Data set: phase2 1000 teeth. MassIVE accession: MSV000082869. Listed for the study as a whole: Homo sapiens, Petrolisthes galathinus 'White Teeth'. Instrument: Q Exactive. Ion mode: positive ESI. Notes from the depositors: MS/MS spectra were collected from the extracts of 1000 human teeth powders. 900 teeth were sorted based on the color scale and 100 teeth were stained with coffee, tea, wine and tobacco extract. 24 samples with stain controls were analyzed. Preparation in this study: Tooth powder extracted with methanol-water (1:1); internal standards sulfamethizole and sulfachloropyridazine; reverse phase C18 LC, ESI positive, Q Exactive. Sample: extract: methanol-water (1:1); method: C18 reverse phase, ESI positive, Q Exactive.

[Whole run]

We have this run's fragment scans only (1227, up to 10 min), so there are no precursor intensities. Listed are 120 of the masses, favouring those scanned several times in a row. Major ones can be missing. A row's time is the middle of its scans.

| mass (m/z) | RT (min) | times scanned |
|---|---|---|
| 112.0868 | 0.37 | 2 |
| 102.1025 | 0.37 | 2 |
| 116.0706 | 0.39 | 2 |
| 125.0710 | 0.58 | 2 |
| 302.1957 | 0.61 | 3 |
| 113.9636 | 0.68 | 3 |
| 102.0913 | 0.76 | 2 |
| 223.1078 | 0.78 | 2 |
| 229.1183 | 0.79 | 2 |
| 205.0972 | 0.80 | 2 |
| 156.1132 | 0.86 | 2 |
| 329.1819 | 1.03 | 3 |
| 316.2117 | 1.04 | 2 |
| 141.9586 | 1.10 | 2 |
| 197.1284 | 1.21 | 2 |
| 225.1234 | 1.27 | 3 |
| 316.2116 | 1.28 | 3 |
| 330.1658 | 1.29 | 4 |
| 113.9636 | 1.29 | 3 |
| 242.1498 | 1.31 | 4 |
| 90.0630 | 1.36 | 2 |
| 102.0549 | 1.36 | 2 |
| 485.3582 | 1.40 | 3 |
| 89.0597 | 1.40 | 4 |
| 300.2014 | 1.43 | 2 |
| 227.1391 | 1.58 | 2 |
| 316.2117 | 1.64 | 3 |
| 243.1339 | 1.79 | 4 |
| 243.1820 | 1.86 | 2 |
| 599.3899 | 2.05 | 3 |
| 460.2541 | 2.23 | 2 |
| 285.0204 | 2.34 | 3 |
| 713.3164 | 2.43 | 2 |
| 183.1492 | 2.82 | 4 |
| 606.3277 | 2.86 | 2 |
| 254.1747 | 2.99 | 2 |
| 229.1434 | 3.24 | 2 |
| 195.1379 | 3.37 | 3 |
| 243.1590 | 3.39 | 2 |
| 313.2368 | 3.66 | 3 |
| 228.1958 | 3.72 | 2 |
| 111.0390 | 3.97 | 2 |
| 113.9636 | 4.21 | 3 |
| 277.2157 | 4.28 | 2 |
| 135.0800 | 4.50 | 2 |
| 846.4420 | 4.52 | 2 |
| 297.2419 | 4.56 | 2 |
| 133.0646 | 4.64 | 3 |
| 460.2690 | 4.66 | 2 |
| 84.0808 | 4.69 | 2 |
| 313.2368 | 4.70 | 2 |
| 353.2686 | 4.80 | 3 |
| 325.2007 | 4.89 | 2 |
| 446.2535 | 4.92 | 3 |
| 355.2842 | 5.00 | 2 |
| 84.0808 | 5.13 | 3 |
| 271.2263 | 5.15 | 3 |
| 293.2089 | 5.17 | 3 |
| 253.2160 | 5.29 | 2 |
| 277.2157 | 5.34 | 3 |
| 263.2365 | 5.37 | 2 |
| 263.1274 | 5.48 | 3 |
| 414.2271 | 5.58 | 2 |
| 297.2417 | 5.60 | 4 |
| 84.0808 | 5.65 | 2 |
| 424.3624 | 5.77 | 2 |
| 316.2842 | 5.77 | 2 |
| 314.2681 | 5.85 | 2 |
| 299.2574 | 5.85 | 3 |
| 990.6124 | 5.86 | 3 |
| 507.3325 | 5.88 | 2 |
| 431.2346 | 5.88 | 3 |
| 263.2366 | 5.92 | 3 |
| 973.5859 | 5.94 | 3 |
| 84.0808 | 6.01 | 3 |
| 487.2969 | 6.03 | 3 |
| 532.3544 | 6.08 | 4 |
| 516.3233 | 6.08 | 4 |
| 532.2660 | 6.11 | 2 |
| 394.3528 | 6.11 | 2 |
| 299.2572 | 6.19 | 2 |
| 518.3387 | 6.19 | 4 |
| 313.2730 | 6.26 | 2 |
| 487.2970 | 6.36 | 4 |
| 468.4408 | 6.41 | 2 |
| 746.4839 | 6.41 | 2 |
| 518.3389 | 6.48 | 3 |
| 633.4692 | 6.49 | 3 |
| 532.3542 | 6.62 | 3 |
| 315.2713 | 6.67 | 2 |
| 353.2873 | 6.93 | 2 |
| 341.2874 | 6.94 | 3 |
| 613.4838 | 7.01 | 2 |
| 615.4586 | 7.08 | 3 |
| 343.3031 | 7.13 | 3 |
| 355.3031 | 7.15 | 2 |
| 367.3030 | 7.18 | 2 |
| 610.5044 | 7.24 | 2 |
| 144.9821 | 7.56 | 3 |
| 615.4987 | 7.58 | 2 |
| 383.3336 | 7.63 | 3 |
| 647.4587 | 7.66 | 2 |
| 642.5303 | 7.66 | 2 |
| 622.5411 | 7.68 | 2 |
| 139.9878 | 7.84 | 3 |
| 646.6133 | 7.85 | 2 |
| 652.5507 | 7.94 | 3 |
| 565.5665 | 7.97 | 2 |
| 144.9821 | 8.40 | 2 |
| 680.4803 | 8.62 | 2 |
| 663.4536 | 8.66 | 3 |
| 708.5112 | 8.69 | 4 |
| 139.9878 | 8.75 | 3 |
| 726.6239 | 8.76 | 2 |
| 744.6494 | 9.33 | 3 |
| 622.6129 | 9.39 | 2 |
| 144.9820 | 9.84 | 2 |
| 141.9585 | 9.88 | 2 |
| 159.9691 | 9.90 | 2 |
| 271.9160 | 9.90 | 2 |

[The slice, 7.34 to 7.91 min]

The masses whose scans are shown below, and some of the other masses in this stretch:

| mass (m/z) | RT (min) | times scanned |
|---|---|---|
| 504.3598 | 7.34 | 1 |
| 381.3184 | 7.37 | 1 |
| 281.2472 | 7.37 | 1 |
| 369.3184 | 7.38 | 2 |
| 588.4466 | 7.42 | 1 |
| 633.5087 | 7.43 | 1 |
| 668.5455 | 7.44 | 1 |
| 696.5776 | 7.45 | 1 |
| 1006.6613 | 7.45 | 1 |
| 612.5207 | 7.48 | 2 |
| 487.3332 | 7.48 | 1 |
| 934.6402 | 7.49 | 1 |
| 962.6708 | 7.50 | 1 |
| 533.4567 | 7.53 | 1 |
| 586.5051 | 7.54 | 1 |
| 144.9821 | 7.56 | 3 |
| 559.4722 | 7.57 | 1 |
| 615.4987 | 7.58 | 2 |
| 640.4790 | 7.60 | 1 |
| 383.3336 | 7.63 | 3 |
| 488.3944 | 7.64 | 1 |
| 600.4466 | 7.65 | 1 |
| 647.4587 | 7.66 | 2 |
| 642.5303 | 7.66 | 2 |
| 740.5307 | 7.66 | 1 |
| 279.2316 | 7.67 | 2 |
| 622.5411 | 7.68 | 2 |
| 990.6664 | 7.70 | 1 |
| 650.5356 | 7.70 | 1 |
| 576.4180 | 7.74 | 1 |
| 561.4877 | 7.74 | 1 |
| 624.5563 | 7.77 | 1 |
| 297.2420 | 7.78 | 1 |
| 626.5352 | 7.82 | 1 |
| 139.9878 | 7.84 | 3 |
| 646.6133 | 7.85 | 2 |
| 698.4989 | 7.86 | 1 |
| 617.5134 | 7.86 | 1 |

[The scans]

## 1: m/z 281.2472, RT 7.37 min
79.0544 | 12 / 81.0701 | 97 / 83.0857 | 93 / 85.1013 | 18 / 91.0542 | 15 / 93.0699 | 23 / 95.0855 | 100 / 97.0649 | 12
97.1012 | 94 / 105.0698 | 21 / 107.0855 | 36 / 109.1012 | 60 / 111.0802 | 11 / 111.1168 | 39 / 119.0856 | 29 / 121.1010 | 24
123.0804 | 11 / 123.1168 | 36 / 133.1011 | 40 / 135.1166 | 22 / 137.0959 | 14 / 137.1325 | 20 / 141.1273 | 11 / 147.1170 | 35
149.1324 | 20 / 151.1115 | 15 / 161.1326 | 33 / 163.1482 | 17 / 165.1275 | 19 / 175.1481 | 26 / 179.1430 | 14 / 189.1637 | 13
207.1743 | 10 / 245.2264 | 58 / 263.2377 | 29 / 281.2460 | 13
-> Peaks explained: 97.1012 C7H13+, 95.0855 C7H11+, 83.0857 C6H11+, 81.0701 C6H9+. Ion formula C18H33O2+; adduct and structure open. Estimated probability 1.00. Likely class: Fatty Acyls.

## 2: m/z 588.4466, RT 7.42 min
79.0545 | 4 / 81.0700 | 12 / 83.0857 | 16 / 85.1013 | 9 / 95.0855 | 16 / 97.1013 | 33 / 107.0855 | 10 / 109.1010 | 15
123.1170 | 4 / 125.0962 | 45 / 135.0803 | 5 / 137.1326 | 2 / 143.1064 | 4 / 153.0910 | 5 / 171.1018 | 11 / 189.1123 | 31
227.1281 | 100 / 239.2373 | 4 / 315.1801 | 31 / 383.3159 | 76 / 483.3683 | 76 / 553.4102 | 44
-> Peaks explained: 483.3683 C28H51O6+, 383.3159 C23H43O4+, 227.1281 C12H19O4+. Best ion formula, uncertain: C32H62NO8+.

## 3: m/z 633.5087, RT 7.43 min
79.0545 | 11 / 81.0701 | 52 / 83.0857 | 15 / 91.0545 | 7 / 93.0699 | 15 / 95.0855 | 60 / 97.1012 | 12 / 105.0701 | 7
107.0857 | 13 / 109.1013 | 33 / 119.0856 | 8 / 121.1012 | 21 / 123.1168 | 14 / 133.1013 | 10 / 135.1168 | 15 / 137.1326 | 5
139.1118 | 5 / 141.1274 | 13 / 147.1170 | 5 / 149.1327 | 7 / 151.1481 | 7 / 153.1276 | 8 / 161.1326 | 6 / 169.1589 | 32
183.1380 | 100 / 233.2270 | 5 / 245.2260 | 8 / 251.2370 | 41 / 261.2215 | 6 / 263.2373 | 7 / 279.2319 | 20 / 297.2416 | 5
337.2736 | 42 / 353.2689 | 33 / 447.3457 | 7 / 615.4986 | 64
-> Tentatively CCCCCC=CCC=CCCCCCCCC(=O)OCC(COO)OC(=O)CCCCCCCC=CCC=CCCCCC or a related isomer (C39H68O6, [M+H]+). Estimated probability 0.50.

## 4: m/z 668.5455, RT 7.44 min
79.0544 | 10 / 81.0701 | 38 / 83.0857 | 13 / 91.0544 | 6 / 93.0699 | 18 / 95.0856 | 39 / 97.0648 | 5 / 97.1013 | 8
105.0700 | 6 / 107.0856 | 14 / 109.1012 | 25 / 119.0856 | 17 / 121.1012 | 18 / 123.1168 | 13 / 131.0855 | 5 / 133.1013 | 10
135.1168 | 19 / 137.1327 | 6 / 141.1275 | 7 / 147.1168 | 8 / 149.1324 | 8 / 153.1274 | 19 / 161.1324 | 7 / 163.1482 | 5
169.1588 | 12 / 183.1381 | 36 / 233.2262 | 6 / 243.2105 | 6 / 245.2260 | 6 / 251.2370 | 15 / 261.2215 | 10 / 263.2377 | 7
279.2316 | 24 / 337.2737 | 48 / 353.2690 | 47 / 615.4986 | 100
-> Best ion formula, uncertain: C39H74NO7+.

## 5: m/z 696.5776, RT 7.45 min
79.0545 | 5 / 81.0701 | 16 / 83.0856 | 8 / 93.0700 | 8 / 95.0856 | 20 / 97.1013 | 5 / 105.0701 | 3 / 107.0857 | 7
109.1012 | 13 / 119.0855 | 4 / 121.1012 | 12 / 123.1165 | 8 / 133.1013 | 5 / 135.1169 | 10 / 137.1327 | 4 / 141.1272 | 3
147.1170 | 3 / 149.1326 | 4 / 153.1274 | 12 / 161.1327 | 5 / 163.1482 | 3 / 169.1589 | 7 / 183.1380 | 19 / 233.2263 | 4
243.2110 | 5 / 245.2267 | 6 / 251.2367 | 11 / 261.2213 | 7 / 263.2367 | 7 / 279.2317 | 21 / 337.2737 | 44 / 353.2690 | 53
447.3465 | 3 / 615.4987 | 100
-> C41H78NO7+; most likely C41H74O7 as [M+NH4]+. No structure assigned. Estimated probability 0.73.

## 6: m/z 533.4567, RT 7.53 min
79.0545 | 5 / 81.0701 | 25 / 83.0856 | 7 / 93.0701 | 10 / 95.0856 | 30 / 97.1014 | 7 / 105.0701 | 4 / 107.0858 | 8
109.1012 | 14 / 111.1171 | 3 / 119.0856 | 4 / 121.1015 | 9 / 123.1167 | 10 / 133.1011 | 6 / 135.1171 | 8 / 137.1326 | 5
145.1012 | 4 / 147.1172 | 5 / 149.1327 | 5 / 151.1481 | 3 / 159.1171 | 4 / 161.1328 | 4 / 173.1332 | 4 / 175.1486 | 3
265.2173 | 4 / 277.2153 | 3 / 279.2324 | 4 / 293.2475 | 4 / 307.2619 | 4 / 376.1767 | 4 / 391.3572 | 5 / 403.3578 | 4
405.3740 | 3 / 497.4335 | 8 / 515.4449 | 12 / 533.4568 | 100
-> Assigned product ions: 109.1012 C8H13+, 95.0856 C7H11+, 81.0701 C6H9+. Best ion formula, uncertain: C34H61O4+. Estimated probability 0.58.

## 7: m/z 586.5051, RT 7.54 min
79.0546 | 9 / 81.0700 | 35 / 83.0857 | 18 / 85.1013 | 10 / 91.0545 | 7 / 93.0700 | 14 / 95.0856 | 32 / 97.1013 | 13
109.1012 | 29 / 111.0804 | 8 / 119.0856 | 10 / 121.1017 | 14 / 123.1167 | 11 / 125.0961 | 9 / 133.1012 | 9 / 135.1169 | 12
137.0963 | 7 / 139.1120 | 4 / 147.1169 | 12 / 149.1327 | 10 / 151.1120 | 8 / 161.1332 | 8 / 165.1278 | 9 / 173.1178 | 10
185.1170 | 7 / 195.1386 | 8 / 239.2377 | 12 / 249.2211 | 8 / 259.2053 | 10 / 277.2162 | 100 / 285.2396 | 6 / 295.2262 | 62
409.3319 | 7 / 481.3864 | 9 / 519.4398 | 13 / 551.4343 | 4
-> C34H68NO6+; most likely C34H64O6 as [M+NH4]+. No structure assigned. Estimated probability 0.94. Likely class: Fatty Acyls.

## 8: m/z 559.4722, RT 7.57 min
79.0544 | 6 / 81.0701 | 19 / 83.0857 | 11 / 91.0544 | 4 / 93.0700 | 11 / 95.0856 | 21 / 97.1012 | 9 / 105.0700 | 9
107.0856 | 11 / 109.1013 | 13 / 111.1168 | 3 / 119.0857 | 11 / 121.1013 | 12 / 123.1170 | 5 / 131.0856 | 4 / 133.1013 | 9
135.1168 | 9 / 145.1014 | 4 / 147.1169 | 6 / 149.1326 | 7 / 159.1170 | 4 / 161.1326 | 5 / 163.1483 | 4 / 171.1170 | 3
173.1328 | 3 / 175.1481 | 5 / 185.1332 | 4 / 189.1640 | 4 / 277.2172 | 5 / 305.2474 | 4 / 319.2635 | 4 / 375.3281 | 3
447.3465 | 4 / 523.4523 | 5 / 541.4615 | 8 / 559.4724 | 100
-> Fragment formulas: 109.1013 C8H13+, 95.0856 C7H11+, 81.0701 C6H9+. Ion formula C36H63O4+; adduct and structure open. Estimated probability 0.98. Likely class: Fatty Acyls.

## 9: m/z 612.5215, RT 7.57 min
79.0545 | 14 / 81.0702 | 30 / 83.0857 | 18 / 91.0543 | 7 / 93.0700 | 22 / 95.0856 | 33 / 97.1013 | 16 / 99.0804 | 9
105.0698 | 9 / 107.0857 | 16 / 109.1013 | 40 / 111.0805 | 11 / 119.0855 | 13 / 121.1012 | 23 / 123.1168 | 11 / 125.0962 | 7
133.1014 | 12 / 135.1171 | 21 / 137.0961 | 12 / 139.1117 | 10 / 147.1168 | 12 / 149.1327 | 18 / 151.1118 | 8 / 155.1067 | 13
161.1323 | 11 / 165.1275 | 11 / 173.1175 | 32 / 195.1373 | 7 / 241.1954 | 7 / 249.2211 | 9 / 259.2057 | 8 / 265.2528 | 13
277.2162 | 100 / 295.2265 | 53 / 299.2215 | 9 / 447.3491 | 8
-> C36H70NO6+; most likely C36H66O6 as [M+NH4]+. No structure assigned. Estimated probability 0.88.

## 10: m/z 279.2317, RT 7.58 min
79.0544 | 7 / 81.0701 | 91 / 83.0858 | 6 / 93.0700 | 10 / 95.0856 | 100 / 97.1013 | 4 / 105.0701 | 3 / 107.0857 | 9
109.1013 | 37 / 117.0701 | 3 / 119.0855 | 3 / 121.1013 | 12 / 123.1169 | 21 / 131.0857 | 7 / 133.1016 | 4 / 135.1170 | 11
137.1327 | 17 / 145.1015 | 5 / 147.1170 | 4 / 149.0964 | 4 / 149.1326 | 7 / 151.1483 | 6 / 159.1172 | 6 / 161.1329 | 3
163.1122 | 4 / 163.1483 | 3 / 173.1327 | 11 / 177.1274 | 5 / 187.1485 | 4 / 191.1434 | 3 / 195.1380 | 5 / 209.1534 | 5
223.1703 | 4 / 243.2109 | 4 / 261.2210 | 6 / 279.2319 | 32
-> Assigned product ions: 123.1169 C9H15+, 109.1013 C8H13+, 95.0856 C7H11+, 81.0701 C6H9+. C18H30O2, seen as [M+H]+: FA 18:3. Double-bond position and branching are not determined. Belongs to fatty acid.

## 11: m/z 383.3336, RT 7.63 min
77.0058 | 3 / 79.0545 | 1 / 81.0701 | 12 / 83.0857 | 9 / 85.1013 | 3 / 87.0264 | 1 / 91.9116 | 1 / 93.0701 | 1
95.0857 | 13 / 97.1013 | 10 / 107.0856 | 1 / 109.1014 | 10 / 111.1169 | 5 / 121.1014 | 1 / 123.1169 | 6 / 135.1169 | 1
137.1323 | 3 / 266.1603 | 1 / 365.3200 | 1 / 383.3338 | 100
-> The ion is best explained as C24H47OS+.

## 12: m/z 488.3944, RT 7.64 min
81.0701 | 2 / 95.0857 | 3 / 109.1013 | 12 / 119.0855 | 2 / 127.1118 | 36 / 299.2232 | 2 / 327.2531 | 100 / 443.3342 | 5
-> Best ion formula, uncertain: C27H54NO6+.

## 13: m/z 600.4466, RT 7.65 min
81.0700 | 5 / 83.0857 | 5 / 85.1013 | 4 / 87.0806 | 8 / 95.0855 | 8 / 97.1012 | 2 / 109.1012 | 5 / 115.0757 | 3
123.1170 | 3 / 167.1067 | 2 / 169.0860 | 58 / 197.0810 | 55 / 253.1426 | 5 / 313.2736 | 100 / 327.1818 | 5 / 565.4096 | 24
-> Fragment formulas: 313.2736 C19H37O3+, 197.0810 C10H13O4+, 169.0860 C9H13O3+. C33H62NO8+; most likely C33H58O8 as [M+NH4]+. No structure assigned. Estimated probability 0.98.

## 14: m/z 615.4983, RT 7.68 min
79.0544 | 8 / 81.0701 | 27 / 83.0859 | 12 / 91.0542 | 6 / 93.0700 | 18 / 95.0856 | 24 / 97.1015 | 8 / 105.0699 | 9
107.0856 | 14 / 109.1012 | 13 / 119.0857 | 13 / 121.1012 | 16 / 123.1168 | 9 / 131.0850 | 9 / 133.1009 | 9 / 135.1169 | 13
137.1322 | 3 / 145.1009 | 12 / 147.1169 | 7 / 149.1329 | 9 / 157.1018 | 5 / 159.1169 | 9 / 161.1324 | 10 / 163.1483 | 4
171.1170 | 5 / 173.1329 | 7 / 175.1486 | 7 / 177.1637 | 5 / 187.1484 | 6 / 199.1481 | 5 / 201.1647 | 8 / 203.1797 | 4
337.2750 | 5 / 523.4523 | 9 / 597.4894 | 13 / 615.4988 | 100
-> Assigned ions: 95.0856 C7H11+, 81.0701 C6H9+. Ion formula C39H67O5+; adduct and structure open. Estimated probability 0.99. Likely class: Glycerolipids.

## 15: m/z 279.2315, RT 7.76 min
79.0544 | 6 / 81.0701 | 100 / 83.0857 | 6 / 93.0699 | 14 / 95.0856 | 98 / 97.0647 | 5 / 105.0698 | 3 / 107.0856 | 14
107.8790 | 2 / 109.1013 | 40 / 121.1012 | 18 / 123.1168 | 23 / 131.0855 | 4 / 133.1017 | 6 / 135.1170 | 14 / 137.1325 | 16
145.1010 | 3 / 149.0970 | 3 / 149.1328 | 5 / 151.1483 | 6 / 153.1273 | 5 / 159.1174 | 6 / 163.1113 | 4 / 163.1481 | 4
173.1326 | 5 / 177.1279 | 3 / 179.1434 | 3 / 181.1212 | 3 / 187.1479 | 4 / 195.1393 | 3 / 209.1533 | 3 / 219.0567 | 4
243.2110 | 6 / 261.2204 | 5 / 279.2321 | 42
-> FA 18:3, C18H30O2, [M+H]+ (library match). (fatty acid)

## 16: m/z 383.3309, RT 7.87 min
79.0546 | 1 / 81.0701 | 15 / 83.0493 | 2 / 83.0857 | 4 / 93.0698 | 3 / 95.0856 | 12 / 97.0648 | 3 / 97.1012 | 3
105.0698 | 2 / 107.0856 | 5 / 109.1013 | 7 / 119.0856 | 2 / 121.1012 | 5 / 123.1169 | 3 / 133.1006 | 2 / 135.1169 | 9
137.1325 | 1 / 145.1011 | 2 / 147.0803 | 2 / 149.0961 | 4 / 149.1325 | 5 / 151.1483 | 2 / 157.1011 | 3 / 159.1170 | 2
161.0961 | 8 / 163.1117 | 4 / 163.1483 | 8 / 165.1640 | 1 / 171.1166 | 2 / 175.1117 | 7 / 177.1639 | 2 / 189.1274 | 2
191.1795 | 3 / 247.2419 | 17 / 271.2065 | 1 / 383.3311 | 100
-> Tentatively CC(C)CCCC(C)C1CCC2C3=CC=C4CC(=O)CCC4(C)C3CCC21C (C27H42O, [M+H]+). Estimated probability 0.64. Likely class: Steroids and steroid derivatives.
Ranked candidates for C27H42O [M+H]+: 64% CC(C)CCCC(C)C1CCC2C3=CC=C4CC(=O)CCC4(C)C3CCC21C | 10% 3,5-cholestadien-7-one, CC(C)CCCC(C)C1CCC2C3C(=O)C=C4C=CCCC4(C)C3CCC12C | 26% something else

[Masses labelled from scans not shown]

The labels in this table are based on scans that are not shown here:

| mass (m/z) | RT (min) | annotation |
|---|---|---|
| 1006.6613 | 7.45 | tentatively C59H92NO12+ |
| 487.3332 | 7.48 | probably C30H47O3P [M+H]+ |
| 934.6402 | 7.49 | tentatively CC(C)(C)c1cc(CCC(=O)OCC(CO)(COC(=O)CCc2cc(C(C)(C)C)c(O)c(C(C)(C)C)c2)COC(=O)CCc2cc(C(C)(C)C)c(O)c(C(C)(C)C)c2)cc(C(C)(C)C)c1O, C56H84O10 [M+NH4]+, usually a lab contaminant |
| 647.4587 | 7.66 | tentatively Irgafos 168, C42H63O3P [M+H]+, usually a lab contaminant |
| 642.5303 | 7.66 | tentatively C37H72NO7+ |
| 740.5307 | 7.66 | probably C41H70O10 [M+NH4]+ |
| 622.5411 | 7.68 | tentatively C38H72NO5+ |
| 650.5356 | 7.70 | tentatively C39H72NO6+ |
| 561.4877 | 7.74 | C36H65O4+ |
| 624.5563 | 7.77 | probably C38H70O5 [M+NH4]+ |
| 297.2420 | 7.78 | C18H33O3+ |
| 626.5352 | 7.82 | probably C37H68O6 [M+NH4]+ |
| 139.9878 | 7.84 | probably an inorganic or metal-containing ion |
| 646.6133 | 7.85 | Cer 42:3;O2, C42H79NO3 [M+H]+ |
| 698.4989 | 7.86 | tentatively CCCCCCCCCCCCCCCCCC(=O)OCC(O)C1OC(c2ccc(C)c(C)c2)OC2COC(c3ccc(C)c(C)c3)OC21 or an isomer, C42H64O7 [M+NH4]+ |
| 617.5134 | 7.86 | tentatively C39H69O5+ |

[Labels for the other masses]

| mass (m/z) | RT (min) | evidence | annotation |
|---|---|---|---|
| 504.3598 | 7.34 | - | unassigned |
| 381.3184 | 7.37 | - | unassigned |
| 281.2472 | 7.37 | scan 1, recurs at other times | C18H33O2+ (perhaps background, or a peak's tail) |
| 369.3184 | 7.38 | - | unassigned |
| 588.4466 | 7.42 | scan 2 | tentatively C32H62NO8+ |
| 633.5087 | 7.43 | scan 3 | tentatively CCCCCC=CCC=CCCCCCCCC(=O)OCC(COO)OC(=O)CCCCCCCC=CCC=CCCCCC or an isomer, C39H68O6 [M+H]+ |
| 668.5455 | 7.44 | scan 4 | tentatively C39H74NO7+ |
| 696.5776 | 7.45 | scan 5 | probably C41H74O7 [M+NH4]+ |
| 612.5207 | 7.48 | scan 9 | probably C36H66O6 [M+NH4]+ |
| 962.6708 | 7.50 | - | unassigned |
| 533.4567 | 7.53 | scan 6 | tentatively C34H61O4+ |
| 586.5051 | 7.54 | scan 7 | probably C34H64O6 [M+NH4]+ |
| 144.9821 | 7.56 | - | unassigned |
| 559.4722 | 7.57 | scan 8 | C36H63O4+ |
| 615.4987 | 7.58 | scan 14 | C39H67O5+ |
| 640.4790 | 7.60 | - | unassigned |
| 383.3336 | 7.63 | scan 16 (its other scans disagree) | tentatively CC(C)CCCC(C)C1CCC2C3=CC=C4CC(=O)CCC4(C)C3CCC21C, C27H42O [M+H]+ |
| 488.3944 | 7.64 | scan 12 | tentatively C27H54NO6+ |
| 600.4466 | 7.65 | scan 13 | probably C33H58O8 [M+NH4]+ |
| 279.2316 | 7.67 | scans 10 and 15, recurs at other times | putatively FA 18:3, C18H30O2 [M+H]+ (perhaps background, or a peak's tail) |
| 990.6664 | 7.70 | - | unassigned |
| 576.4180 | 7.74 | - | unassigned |